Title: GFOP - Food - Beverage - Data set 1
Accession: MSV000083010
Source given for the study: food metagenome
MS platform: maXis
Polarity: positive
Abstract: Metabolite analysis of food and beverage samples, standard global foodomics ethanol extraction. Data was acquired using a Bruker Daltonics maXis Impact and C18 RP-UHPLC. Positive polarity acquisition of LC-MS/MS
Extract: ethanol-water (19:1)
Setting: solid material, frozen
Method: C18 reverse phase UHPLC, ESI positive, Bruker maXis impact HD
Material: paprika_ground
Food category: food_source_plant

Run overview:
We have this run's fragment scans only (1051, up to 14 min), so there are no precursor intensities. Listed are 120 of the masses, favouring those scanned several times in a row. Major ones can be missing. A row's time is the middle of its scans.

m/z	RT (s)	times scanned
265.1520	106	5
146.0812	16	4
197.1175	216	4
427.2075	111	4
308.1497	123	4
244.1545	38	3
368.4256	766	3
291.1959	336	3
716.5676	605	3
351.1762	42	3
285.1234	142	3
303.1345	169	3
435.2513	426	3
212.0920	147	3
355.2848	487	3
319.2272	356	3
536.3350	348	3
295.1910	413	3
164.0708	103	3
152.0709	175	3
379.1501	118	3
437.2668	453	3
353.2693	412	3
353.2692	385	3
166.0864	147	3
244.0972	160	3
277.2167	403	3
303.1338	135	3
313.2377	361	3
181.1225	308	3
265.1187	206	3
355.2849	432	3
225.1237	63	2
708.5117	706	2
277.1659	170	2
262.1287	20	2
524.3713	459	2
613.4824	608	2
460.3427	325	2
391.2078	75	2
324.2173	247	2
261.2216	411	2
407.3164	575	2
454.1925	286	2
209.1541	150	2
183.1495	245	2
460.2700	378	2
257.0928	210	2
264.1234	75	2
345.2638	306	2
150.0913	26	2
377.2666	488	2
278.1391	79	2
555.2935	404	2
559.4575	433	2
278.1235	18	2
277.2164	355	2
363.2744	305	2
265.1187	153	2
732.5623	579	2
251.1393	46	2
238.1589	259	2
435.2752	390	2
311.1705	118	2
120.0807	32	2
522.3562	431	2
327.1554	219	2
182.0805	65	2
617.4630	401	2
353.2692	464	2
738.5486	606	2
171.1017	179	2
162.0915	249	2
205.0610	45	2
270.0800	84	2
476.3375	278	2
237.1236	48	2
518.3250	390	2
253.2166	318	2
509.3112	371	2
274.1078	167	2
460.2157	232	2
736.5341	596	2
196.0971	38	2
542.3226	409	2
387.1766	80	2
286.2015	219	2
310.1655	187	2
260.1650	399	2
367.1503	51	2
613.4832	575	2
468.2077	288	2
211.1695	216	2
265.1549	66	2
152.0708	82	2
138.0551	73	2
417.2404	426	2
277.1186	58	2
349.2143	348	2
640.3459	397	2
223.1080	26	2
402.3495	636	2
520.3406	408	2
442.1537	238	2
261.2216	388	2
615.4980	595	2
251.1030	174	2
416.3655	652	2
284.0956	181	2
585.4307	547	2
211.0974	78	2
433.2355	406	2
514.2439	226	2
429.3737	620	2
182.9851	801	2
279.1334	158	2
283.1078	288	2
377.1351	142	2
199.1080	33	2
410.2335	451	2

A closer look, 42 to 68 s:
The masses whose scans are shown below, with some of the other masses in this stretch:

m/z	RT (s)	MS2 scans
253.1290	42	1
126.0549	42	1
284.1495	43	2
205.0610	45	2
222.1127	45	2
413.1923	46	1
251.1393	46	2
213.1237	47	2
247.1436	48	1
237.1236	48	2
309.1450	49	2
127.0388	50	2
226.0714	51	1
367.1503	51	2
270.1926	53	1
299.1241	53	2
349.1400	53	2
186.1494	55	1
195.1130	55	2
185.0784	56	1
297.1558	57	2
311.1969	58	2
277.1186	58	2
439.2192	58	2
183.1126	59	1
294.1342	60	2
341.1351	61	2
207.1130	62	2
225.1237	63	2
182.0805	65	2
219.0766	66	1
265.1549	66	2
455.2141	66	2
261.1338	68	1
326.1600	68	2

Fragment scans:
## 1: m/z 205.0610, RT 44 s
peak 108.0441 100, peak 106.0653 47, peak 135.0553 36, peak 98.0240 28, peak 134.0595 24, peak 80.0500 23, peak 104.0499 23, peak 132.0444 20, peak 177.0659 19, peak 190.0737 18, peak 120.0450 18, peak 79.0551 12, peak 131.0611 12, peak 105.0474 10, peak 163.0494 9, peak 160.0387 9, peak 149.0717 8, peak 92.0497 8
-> The ion is C10H9N2O3+.
Fragment ions:
- 79.0551 C6H7+
- 80.0500 C5H6N+
- 92.0497 C6H6N+
- 98.0240 C4H4NO2+
- 104.0499 C7H6N+
- 106.0653 C7H8N+ loss of C3HNO3
- 108.0441 C6H6NO+ loss of C4H3NO2
- 120.0450 C7H6NO+ loss of C3H3NO2
- 131.0611 C8H7N2+ loss of C2H2O3
- 132.0444 C8H6NO+ loss of C2H3NO2
- 134.0595 C8H8NO+ loss of C2HNO2
- 135.0553 C7H7N2O+ loss of C3H2O2
- 149.0717 C8H9N2O+ loss of C2O2
- 160.0387 C9H6NO2+ loss of CH3NO
- 163.0494 C8H7N2O2+ loss of C2H2O
- 177.0659 C9H9N2O2+ loss of CO

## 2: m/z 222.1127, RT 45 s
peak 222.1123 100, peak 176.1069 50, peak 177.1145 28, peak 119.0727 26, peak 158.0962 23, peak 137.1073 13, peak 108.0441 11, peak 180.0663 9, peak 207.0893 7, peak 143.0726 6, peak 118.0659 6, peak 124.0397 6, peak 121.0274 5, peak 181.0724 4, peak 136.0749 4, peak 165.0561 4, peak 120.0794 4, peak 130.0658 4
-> C12H16NO3+; most likely C12H15NO3 as [M+H]+. No structure assigned.
Fragment ions:
- 108.0441 C6H6NO+
- 118.0659 C8H8N+
- 119.0727 C8H9N+•
- 124.0397 C6H6NO2+ loss of C6H10O
- 130.0658 C9H8N+ loss of C3H8O3
- 136.0749 C8H10NO+ loss of C4H6O2
- 143.0726 C10H9N+•
- 158.0962 C11H12N+ loss of CH2O2 + H2O
- 176.1069 C11H14NO+ loss of CH2O2
- 180.0663 C9H10NO3+ loss of C3H6
- 207.0893 C11H13NO3+•
- 222.1123 C12H16NO3+ (precursor)

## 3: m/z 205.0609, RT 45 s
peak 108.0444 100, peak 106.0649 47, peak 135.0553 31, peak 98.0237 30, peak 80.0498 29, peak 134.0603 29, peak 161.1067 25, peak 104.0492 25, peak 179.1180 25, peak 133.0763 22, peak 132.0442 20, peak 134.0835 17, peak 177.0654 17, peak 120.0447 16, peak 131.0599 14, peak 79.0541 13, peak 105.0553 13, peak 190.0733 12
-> The ion is C10H9N2O3+.
Fragment ions:
- 79.0541 C6H7+
- 80.0498 C5H6N+
- 98.0237 C4H4NO2+
- 104.0492 C7H6N+
- 106.0649 C7H8N+ loss of C3HNO3
- 108.0444 C6H6NO+ loss of C4H3NO2
- 120.0447 C7H6NO+ loss of C3H3NO2
- 131.0599 C8H7N2+ loss of C2H2O3
- 132.0442 C8H6NO+ loss of C2H3NO2
- 133.0763 C8H9N2+ loss of C2O3
- 134.0603 C8H8NO+ loss of C2HNO2
- 135.0553 C7H7N2O+ loss of C3H2O2
- 177.0654 C9H9N2O2+ loss of CO

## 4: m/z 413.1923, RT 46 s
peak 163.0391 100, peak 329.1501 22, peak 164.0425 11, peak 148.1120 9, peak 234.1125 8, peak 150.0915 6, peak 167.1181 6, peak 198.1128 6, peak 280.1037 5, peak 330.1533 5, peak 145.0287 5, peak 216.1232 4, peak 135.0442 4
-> C19H29N2O8+; most likely C19H28N2O8 as [M+H]+. No structure assigned. Likely class: Cinnamic acids and derivatives.
Structure candidates for C19H28N2O8 [M+H]+, most likely first:
- O=C(C=Cc1ccc(O)c(O)c1)NCCCCNCC(=O)C(O)C(O)C(O)CO (in silico) 0.18
- none of these 0.82
Fragment ions:
- 135.0442 C8H7O2+
- 145.0287 C9H5O2+
- 148.1120 C10H14N+
- 150.0915 C9H12NO+
- 163.0391 C9H7O3+
- 167.1181 C9H15N2O+
- 198.1128 C10H16NO3+
- 216.1232 C10H18NO4+
- 234.1125 C13H16NO3+
- 280.1037 C10H18NO8+
- 329.1501 C18H21N2O4+

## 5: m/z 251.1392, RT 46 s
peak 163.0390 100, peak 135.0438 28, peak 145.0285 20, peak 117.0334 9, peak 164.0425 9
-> Likely Caffeoyl putrescin, NCCCCNC(=O)C=Cc1ccc(O)c(O)c1 (C13H18N2O3, [M+H]+). Likely class: Cinnamic acids and derivatives.
Structure candidates for C13H18N2O3 [M+H]+, most likely first:
- Caffeoyl putrescin, NCCCCNC(=O)C=Cc1ccc(O)c(O)c1 0.88
- none of these 0.12
Fragment ions:
- 117.0334 C8H5O+
- 135.0438 C8H7O2+ from *C=Cc1ccc(O)c(O)c1
- 163.0390 C9H7O3+ caffeoyl acylium

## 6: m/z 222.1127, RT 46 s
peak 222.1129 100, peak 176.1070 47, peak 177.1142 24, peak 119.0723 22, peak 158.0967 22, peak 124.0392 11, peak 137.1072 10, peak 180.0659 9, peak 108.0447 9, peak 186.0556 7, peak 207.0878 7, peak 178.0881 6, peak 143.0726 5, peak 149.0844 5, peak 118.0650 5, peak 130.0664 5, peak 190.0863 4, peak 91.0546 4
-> C12H16NO3+; most likely C12H15NO3 as [M+H]+. No structure assigned.
Fragment ions:
- 91.0546 C7H7+
- 108.0447 C6H6NO+
- 118.0650 C8H8N+
- 119.0723 C8H9N+•
- 124.0392 C6H6NO2+ loss of C6H10O
- 143.0726 C10H9N+•
- 149.0844 C9H11NO+•
- 158.0967 C11H12N+ loss of CH2O2 + H2O
- 176.1070 C11H14NO+ loss of CH2O2
- 180.0659 C9H10NO3+ loss of C3H6
- 190.0863 C11H12NO2+ loss of CH4O
- 222.1129 C12H16NO3+ (precursor)

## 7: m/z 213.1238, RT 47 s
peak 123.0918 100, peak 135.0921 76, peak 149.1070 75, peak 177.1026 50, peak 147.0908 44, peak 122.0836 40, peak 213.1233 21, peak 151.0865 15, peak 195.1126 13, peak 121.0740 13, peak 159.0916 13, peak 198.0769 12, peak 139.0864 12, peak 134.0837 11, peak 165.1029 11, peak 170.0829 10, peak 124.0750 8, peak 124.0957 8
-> C10H17N2O3+; most likely C10H16N2O3 as [M+H]+. No structure assigned. Likely class: Diazines.
Structure candidates for C10H16N2O3 [M+H]+, most likely first:
- 4-(5,6-dimethylpyrazin-2-yl)butane-1,2,3-triol, Cc1ncc(CC(O)C(O)CO)nc1C 0.13
- Cc1cnc(C)c(CC(O)C(O)CO)n1 (in silico) 0.06
- Cc1cnc(CC(O)C(O)CO)c(C)n1 (in silico) 0.03
- none of these 0.78
Fragment ions:
- 122.0836 C7H10N2+•
- 123.0918 C7H11N2+ loss of C3H6O3
- 124.0750 C7H10NO+ loss of C3H7NO2
- 134.0837 C8H10N2+•
- 135.0921 C8H11N2+ loss of C2H6O3
- 139.0864 C7H11N2O+ loss of C3H6O2
- 147.0908 C9H11N2+
- 149.1070 C9H13N2+ loss of CH2O2 + H2O
- 151.0865 C8H11N2O+ loss of C2H6O2
- 159.0916 C10H11N2+ loss of 3 H2O
- 165.1029 C9H13N2O+ loss of CH4O2
- 177.1026 C10H13N2O+ loss of 2 H2O
- 195.1126 C10H15N2O2+ loss of H2O
- 213.1233 C10H17N2O3+ (precursor)

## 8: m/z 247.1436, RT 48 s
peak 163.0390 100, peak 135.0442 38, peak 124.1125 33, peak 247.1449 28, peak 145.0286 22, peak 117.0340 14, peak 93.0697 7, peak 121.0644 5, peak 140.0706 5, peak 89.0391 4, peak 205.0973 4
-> Low-mass fragments fit 124.1125 C8H14N+, 121.0644 C8H9O+, 93.0697 C7H9+.

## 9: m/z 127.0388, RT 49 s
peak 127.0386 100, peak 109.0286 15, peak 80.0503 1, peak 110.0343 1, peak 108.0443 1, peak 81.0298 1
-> The ion is C6H7O3+.
Fragment ions:
- 109.0286 C6H5O2+ loss of H2O
- 127.0386 C6H7O3+ (precursor)

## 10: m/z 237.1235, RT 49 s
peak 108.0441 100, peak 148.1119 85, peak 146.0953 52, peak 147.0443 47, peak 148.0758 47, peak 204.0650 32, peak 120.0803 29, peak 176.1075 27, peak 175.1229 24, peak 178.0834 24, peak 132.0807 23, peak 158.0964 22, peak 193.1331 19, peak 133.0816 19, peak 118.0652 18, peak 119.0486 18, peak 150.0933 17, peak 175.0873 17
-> The ion is C12H17N2O3+. This scan alone may not settle the call.
Fragment ions:
- 108.0441 C6H6NO+
- 118.0652 C8H8N+
- 119.0486 C8H7O+
- 120.0803 C8H10N+
- 132.0807 C9H10N+
- 147.0443 C9H7O2+ loss of C3H10N2O
- 148.0758 C9H10NO+ loss of C3H7NO2
- 148.1119 C10H14N+ loss of C2H3NO3
- 158.0964 C11H12N+ loss of CH5NO3
- 175.0873 C10H11N2O+ loss of C2H6O2
- 175.1229 C11H15N2+ loss of CH2O3
- 176.1075 C11H14NO+ loss of CH3NO2
- 193.1331 C11H17N2O+ loss of CO2

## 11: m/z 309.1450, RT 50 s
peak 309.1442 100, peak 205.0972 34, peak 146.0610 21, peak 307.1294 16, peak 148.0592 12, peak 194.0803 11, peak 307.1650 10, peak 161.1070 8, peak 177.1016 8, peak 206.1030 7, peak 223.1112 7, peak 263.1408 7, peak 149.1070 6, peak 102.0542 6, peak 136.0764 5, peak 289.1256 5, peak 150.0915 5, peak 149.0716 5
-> C15H21N2O5+; most likely C15H20N2O5 as [M+H]+. No structure assigned.
Fragment ions:
- 102.0542 C4H8NO2+
- 136.0764 C8H10NO+
- 146.0610 C9H8NO+
- 149.0716 C8H9N2O+
- 149.1070 C9H13N2+
- 150.0915 C9H12NO+
- 161.1070 C10H13N2+
- 177.1016 C10H13N2O+
- 194.0803 C10H12NO3+
- 205.0972 C11H13N2O2+
- 309.1442 C15H21N2O5+ (precursor)

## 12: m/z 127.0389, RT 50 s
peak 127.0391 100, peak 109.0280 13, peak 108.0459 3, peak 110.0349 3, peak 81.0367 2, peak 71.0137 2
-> The ion is C6H7O3+.
Fragment ions:
- 71.0137 C3H3O2+ loss of C3H4O
- 109.0280 C6H5O2+ loss of H2O
- 127.0391 C6H7O3+ (precursor)

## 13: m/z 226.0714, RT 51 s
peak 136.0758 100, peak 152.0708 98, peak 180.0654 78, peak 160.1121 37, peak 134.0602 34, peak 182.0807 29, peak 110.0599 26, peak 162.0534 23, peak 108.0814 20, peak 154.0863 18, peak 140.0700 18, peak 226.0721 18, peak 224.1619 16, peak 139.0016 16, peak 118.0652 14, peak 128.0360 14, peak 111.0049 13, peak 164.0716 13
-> C10H12NO5+; most likely C10H11NO5 as [M+H]+. No structure assigned.
Fragment ions:
- 108.0814 C7H10N+
- 110.0599 C6H8NO+
- 118.0652 C8H8N+
- 134.0602 C8H8NO+ loss of C2H4O4
- 136.0758 C8H10NO+ loss of C2H2O4
- 140.0700 C7H10NO2+ loss of C3H2O3
- 152.0708 C8H10NO2+ loss of C2H2O3
- 154.0863 C8H12NO2+ loss of C2O3
- 164.0716 C9H10NO2+ loss of CH2O3
- 180.0654 C9H10NO3+ loss of CH2O2
- 182.0807 C9H12NO3+ loss of CO2
- 226.0721 C10H12NO5+ (precursor)

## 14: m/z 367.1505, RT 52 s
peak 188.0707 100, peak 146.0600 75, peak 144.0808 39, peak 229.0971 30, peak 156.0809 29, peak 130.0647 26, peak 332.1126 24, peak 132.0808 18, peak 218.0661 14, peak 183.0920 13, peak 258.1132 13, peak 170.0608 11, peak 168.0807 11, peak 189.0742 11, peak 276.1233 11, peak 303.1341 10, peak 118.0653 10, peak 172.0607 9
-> [M+H]+, C17H22N2O7, NC(Cc1cn(C2OC(CO)C(O)C(O)C2O)c2ccccc12)C(=O)O, 1-beta-D-Glucopyranosyl-L-tryptophan [level 2]. (Nucleosides, nucleotides, and analogues / Nucleoside and nucleotide analogues).
Fragment ions:
- 118.0653 C8H8N+
- 130.0647 C9H8N+ indolylmethyl (quinolinium)
- 132.0808 C9H10N+
- 144.0808 C10H10N+
- 146.0600 C9H8NO+
- 156.0809 C11H10N+
- 168.0807 C12H10N+
- 170.0608 C11H8NO+
- 172.0607 C7H10NO4+
- 183.0920 C12H11N2+
- 188.0707 C11H10NO2+
- 218.0661 C8H12NO6+
- 229.0971 C13H13N2O2+
- 258.1132 C15H16NO3+
- 276.1233 C15H18NO4+ loss of C2H5NO3
- 303.1341 C16H19N2O4+ loss of CH2O2 + H2O
- 332.1126 C17H18NO6+ loss of H2O + NH3

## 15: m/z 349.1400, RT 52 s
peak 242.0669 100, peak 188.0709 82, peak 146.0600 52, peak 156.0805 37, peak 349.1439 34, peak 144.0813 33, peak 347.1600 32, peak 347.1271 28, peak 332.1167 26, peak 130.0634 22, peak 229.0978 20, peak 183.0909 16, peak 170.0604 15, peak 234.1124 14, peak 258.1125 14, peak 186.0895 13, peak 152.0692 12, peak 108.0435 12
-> Comes out with scan 14, and together they fit one molecule, C17H22N2O7, as [M+H]+ there and [M+H-H2O]+ here. So this ion is probably C17H21N2O6+.
Structure candidates for C17H20N2O6 [M+H]+, most likely first:
- CC(=O)OC(C)C(NC(Cc1c[nH]c2ccccc12)C(=O)O)C(=O)O 0.15
- none of these 0.85
Fragment ions:
- 108.0435 C6H6NO+
- 144.0813 C10H10N+
- 146.0600 C9H8NO+
- 156.0805 C11H10N+
- 170.0604 C11H8NO+
- 183.0909 C12H11N2+
- 188.0709 C11H10NO2+
- 229.0978 C13H13N2O2+
- 234.1124 C13H16NO3+
- 242.0669 C10H12NO6+
- 258.1125 C15H16NO3+ loss of C2H5NO3

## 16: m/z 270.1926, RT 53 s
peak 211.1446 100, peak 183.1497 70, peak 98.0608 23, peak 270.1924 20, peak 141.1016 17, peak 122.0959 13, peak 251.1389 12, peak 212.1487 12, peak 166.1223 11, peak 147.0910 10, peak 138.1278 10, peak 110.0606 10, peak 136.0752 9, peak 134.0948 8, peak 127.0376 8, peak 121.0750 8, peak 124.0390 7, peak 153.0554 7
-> C12H24N5O2+; most likely C12H23N5O2 as [M+H]+. No structure assigned. Likely class: Carboxylic acids and derivatives.
Structure candidates for C12H23N5O2 [M+H]+, most likely first:
- cyclo(L-Leu-Arg), CC(C)CC1NC(=O)C(CCCNC(=N)N)NC1=O 0.39
- CCC(C)C1NC(=O)C(CCCNC(=N)N)NC1=O (in silico) 0.05
- none of these 0.56
Fragment ions:
- 98.0608 C5H8NO+
- 110.0606 C6H8NO+
- 122.0959 C8H12N+
- 124.0390 C6H6NO2+
- 136.0752 C8H10NO+
- 138.1278 C9H16N+
- 141.1016 C7H13N2O+
- 147.0910 C9H11N2+
- 166.1223 C10H16NO+
- 183.1497 C10H19N2O+ loss of C2H5N3O
- 211.1446 C11H19N2O2+ loss of CH5N3
- 270.1924 C12H24N5O2+ (precursor)

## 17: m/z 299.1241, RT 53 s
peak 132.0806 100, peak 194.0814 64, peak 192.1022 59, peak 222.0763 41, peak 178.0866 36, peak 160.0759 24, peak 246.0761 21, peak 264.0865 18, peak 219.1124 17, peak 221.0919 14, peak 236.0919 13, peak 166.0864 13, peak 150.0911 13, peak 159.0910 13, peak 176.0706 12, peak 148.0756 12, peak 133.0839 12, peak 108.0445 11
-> Tentative composition C13H19N2O6+.
Fragment ions:
- 108.0445 C6H6NO+
- 132.0806 C9H10N+
- 148.0756 C9H10NO+
- 150.0911 C9H12NO+
- 159.0910 C10H11N2+
- 160.0759 C10H10NO+
- 166.0864 C9H12NO2+
- 176.0706 C10H10NO2+
- 178.0866 C10H12NO2+
- 192.1022 C11H14NO2+
- 194.0814 C10H12NO3+
- 219.1124 C12H15N2O2+ loss of CH4O4
- 221.0919 C11H13N2O3+ loss of C2H6O3
- 222.0763 C11H12NO4+ loss of C2H7NO2
- 236.0919 C12H14NO4+ loss of CH5NO2
- 246.0761 C13H12NO4+ loss of 2 H2O + NH3
- 264.0865 C13H14NO5+ loss of H2O + NH3

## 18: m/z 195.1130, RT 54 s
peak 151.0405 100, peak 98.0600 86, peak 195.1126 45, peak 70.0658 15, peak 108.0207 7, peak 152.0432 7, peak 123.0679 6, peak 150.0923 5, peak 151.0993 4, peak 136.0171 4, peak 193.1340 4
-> Tentative composition C10H15N2O2+.
Fragment ions:
- 70.0658 C4H8N+
- 98.0600 C5H8NO+ loss of C5H7NO
- 150.0923 C9H12NO+ loss of CH3NO
- 195.1126 C10H15N2O2+ (precursor)

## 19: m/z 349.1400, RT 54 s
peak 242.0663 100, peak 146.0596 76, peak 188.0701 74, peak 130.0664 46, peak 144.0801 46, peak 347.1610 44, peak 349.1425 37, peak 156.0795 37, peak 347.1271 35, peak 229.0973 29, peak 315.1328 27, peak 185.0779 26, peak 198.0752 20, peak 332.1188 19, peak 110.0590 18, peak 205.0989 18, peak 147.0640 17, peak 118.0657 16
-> Comes out with scan 14, and together they fit one molecule, C17H22N2O7, as [M+H]+ there and [M+H-H2O]+ here. The ion is then C17H21N2O6+.
Structure candidates for C17H20N2O6 [M+H]+, most likely first:
- CC(=O)OC(C)C(NC(Cc1c[nH]c2ccccc12)C(=O)O)C(=O)O 0.15
- none of these 0.85
Fragment ions:
- 118.0657 C8H8N+
- 144.0801 C10H10N+
- 146.0596 C9H8NO+
- 185.0779 C4H13N2O6+
- 188.0701 C11H10NO2+
- 198.0752 C9H12NO4+
- 229.0973 C13H13N2O2+
- 242.0663 C10H12NO6+
- 349.1425 C17H21N2O6+ (precursor)

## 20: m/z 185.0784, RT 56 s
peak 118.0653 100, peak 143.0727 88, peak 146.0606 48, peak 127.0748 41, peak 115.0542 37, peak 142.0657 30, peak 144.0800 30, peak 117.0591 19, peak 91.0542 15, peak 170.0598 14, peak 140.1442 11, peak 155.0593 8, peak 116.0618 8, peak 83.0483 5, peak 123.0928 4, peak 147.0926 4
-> Low-mass fragments fit 118.0653 C8H8N+.

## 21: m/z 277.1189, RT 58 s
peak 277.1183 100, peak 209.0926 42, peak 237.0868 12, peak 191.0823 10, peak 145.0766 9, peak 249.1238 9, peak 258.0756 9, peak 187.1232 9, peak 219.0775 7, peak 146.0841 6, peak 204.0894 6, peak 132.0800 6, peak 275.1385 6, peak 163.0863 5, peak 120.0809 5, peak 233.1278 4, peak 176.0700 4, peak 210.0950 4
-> Tentative composition C14H17N2O4+.
Fragment ions:
- 120.0809 C8H10N+
- 132.0800 C9H10N+
- 145.0766 C9H9N2+
- 146.0841 C9H10N2+•
- 163.0863 C9H11N2O+
- 176.0700 C10H10NO2+
- 187.1232 C12H15N2+ loss of C2H2O4
- 191.0823 C10H11N2O2+ loss of C4H6O2
- 204.0894 C11H12N2O2+•
- 209.0926 C10H13N2O3+ loss of C4H4O
- 219.0775 C11H11N2O3+ loss of C3H6O
- 233.1278 C13H17N2O2+ loss of CO2
- 237.0868 C11H13N2O4+ loss of C3H4
- 249.1238 C13H17N2O3+ loss of CO
- 277.1183 C14H17N2O4+ (precursor)

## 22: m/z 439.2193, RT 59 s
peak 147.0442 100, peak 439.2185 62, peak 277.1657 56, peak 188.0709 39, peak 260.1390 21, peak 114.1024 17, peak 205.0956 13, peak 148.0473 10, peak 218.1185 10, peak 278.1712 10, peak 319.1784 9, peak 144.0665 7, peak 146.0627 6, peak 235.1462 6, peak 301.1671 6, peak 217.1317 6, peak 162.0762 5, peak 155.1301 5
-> C20H31N4O7+; most likely C20H30N4O7 as [M+H]+. No structure assigned.
Structure candidates for C20H30N4O7 [M+H]+, most likely first:
- N=C(N)NCCCCNC(=O)C=Cc1ccc(OC2OC(CO)C(O)C(O)C2O)cc1 (in silico) 0.18
- N=C(N)NCCCCNC(=O)C=Cc1ccccc1OC1OC(CO)C(O)C(O)C1O (in silico) 0.03
- none of these 0.79
Fragment ions:
- 114.1024 C5H12N3+
- 144.0665 C6H10NO3+
- 147.0442 C9H7O2+
- 162.0762 C6H12NO4+
- 188.0709 C11H10NO2+
- 218.1185 C13H16NO2+
- 260.1390 C14H18N3O2+
- 277.1657 C14H21N4O2+
- 439.2185 C20H31N4O7+ (precursor)

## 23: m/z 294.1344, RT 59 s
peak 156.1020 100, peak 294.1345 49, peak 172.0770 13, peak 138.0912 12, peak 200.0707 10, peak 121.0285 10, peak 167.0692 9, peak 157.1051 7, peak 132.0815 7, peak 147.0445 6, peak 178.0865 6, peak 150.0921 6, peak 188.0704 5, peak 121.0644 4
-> C15H20NO5+; most likely C15H19NO5 as [M+H]+. No structure assigned. Likely class: Benzene and substituted derivatives.
Fragment ions:
- 121.0285 C7H5O2+
- 121.0644 C8H9O+
- 132.0815 C9H10N+
- 138.0912 C8H12NO+
- 147.0445 C9H7O2+
- 150.0921 C9H12NO+
- 156.1020 C8H14NO2+
- 178.0865 C10H12NO2+
- 188.0704 C11H10NO2+
- 200.0707 C12H10NO2+
- 294.1345 C15H20NO5+ (precursor)

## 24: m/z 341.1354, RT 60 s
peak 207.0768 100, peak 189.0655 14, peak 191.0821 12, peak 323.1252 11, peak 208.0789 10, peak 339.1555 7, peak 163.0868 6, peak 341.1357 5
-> C15H21N2O7+; most likely C15H20N2O7 as [M+H]+. No structure assigned. Likely class: Diazanaphthalenes.
Structure candidates for C15H20N2O7 [M+H]+, most likely first:
- Cc1cc2[nH]c(=O)c(=O)n(CC(O)C(O)C(O)CO)c2cc1CO (in silico) 0.14
- Cc1cc2c(cc1CO)[nH]c(=O)c(=O)n2CC(O)C(O)C(O)CO (in silico) 0.03
- none of these 0.83
Fragment ions:
- 163.0868 C9H11N2O+
- 189.0655 C10H9N2O2+
- 191.0821 C10H11N2O2+
- 207.0768 C10H11N2O3+
- 341.1357 C15H21N2O7+ (precursor)

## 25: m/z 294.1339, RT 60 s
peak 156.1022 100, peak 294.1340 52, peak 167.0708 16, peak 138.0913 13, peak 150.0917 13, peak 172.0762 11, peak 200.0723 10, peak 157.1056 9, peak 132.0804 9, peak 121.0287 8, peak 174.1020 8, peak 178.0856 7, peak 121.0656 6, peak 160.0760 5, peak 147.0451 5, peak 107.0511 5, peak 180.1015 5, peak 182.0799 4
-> C15H20NO5+; most likely C15H19NO5 as [M+H]+. No structure assigned. Likely class: Benzene and substituted derivatives.
Fragment ions:
- 121.0287 C7H5O2+
- 121.0656 C8H9O+
- 132.0804 C9H10N+
- 138.0913 C8H12NO+
- 150.0917 C9H12NO+
- 156.1022 C8H14NO2+
- 160.0760 C10H10NO+
- 167.0708 C9H11O3+
- 172.0762 C11H10NO+
- 178.0856 C10H12NO2+
- 180.1015 C10H14NO2+
- 294.1340 C15H20NO5+ (precursor)

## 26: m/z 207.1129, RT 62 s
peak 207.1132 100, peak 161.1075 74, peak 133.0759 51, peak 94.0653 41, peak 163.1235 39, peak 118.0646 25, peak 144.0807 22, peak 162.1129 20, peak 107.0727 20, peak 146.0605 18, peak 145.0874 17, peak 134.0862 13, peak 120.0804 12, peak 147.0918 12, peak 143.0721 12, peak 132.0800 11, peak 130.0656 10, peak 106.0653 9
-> C11H15N2O2+; most likely C11H14N2O2 as [M+H]+. No structure assigned.
Fragment ions:
- 94.0653 C6H8N+
- 106.0653 C7H8N+
- 107.0727 C7H9N+•
- 118.0646 C8H8N+ loss of C3H7NO2
- 120.0804 C8H10N+ loss of C3H5NO2
- 130.0656 C9H8N+ loss of C2H7NO2
- 132.0800 C9H10N+ loss of C2H5NO2
- 133.0759 C8H9N2+ loss of C3H6O2
- 143.0721 C10H9N+•
- 144.0807 C10H10N+ loss of CH5NO2
- 146.0605 C9H8NO+ loss of C2H7NO
- 147.0918 C9H11N2+ loss of C2H4O2
- 161.1075 C10H13N2+ loss of CH2O2
- 163.1235 C10H15N2+ loss of CO2
- 207.1132 C11H15N2O2+ (precursor)

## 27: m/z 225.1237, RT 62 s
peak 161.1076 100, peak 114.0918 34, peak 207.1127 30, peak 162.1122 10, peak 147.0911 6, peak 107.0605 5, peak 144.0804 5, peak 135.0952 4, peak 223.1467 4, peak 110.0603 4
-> C11H17N2O3+; most likely C11H16N2O3 as [M+H]+. No structure assigned.
Fragment ions:
- 107.0605 C6H7N2+
- 110.0603 C6H8NO+
- 114.0918 C6H12NO+
- 144.0804 C10H10N+
- 147.0911 C9H11N2+ loss of C2H6O3
- 161.1076 C10H13N2+ loss of CH2O2 + H2O
- 207.1127 C11H15N2O2+ loss of H2O

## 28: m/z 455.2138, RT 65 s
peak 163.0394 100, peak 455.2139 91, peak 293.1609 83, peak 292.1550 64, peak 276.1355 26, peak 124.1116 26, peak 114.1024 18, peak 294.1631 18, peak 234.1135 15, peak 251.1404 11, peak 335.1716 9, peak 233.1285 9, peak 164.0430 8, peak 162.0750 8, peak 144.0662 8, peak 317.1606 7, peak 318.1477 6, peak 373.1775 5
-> C20H31N4O8+; most likely C20H30N4O8 as [M+H]+. No structure assigned. Likely class: Cinnamic acids and derivatives.
Fragment ions:
- 114.1024 C5H12N3+
- 124.1116 C8H14N+
- 144.0662 C6H10NO3+
- 163.0394 C9H7O3+
- 233.1285 C13H17N2O2+
- 234.1135 C13H16NO3+
- 276.1355 C16H20O4+•
- 292.1550 C16H22NO4+
- 293.1609 C14H21N4O3+
- 335.1716 C16H23N4O4+
- 455.2139 C20H31N4O8+ (precursor)

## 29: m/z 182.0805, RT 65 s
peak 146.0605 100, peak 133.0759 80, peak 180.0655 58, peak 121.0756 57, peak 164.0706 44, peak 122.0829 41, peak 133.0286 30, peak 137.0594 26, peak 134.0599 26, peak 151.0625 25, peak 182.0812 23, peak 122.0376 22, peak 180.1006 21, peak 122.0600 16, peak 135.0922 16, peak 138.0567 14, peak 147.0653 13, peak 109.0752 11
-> C9H12NO3+; most likely C9H11NO3 as [M+H]+. No structure assigned.

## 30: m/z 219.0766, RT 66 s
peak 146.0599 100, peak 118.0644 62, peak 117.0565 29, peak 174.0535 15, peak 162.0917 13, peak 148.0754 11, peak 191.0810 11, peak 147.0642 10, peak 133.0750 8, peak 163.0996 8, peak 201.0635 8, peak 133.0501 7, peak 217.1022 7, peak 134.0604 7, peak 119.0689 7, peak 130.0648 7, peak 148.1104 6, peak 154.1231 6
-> Neutral losses: CO to 191.0810. Low-mass fragments fit 130.0648 C9H8N+.

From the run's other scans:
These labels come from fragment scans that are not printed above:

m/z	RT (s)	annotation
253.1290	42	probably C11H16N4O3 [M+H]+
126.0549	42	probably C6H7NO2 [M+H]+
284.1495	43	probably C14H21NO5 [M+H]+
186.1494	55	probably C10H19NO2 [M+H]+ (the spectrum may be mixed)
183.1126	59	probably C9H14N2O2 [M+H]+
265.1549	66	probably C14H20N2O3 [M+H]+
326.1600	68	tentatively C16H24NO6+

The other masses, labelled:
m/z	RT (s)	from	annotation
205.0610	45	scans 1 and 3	C10H9N2O3+
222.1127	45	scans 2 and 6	probably C12H15NO3 [M+H]+
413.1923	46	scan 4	probably C19H28N2O8 [M+H]+
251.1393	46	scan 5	likely Caffeoyl putrescin, C13H18N2O3 [M+H]+
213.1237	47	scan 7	probably C10H16N2O3 [M+H]+
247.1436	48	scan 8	unknown
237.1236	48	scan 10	probably C12H17N2O3+
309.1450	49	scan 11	probably C15H20N2O5 [M+H]+
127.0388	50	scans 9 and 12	C6H7O3+
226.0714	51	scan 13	probably C10H11NO5 [M+H]+
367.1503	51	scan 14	putatively 1-beta-D-Glucopyranosyl-L-tryptophan, C17H22N2O7 [M+H]+
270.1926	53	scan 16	probably C12H23N5O2 [M+H]+
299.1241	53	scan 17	tentatively C13H19N2O6+
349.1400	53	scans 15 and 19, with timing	probably [M+H-H2O]+ of the molecule that gives 367.1503 (putatively 1-beta-D-Glucopyranosyl-L-tryptophan)
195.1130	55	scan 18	tentatively C10H15N2O2+
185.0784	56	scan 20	unknown
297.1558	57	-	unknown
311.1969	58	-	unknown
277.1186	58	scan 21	tentatively C14H17N2O4+
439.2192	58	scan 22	probably C20H30N4O7 [M+H]+
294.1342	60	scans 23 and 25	probably C15H19NO5 [M+H]+
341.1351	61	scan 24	probably C15H20N2O7 [M+H]+
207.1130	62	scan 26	probably C11H14N2O2 [M+H]+
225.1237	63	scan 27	probably C11H16N2O3 [M+H]+
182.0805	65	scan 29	probably C9H11NO3 [M+H]+
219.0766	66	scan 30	unknown
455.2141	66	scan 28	probably C20H30N4O8 [M+H]+
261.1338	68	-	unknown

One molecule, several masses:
- At 51 s, 2 masses probably come from one molecule, putatively 1-beta-D-Glucopyranosyl-L-tryptophan (C17H22N2O7): 367.1503 [M+H]+ and 349.1400 [M+H-H2O]+.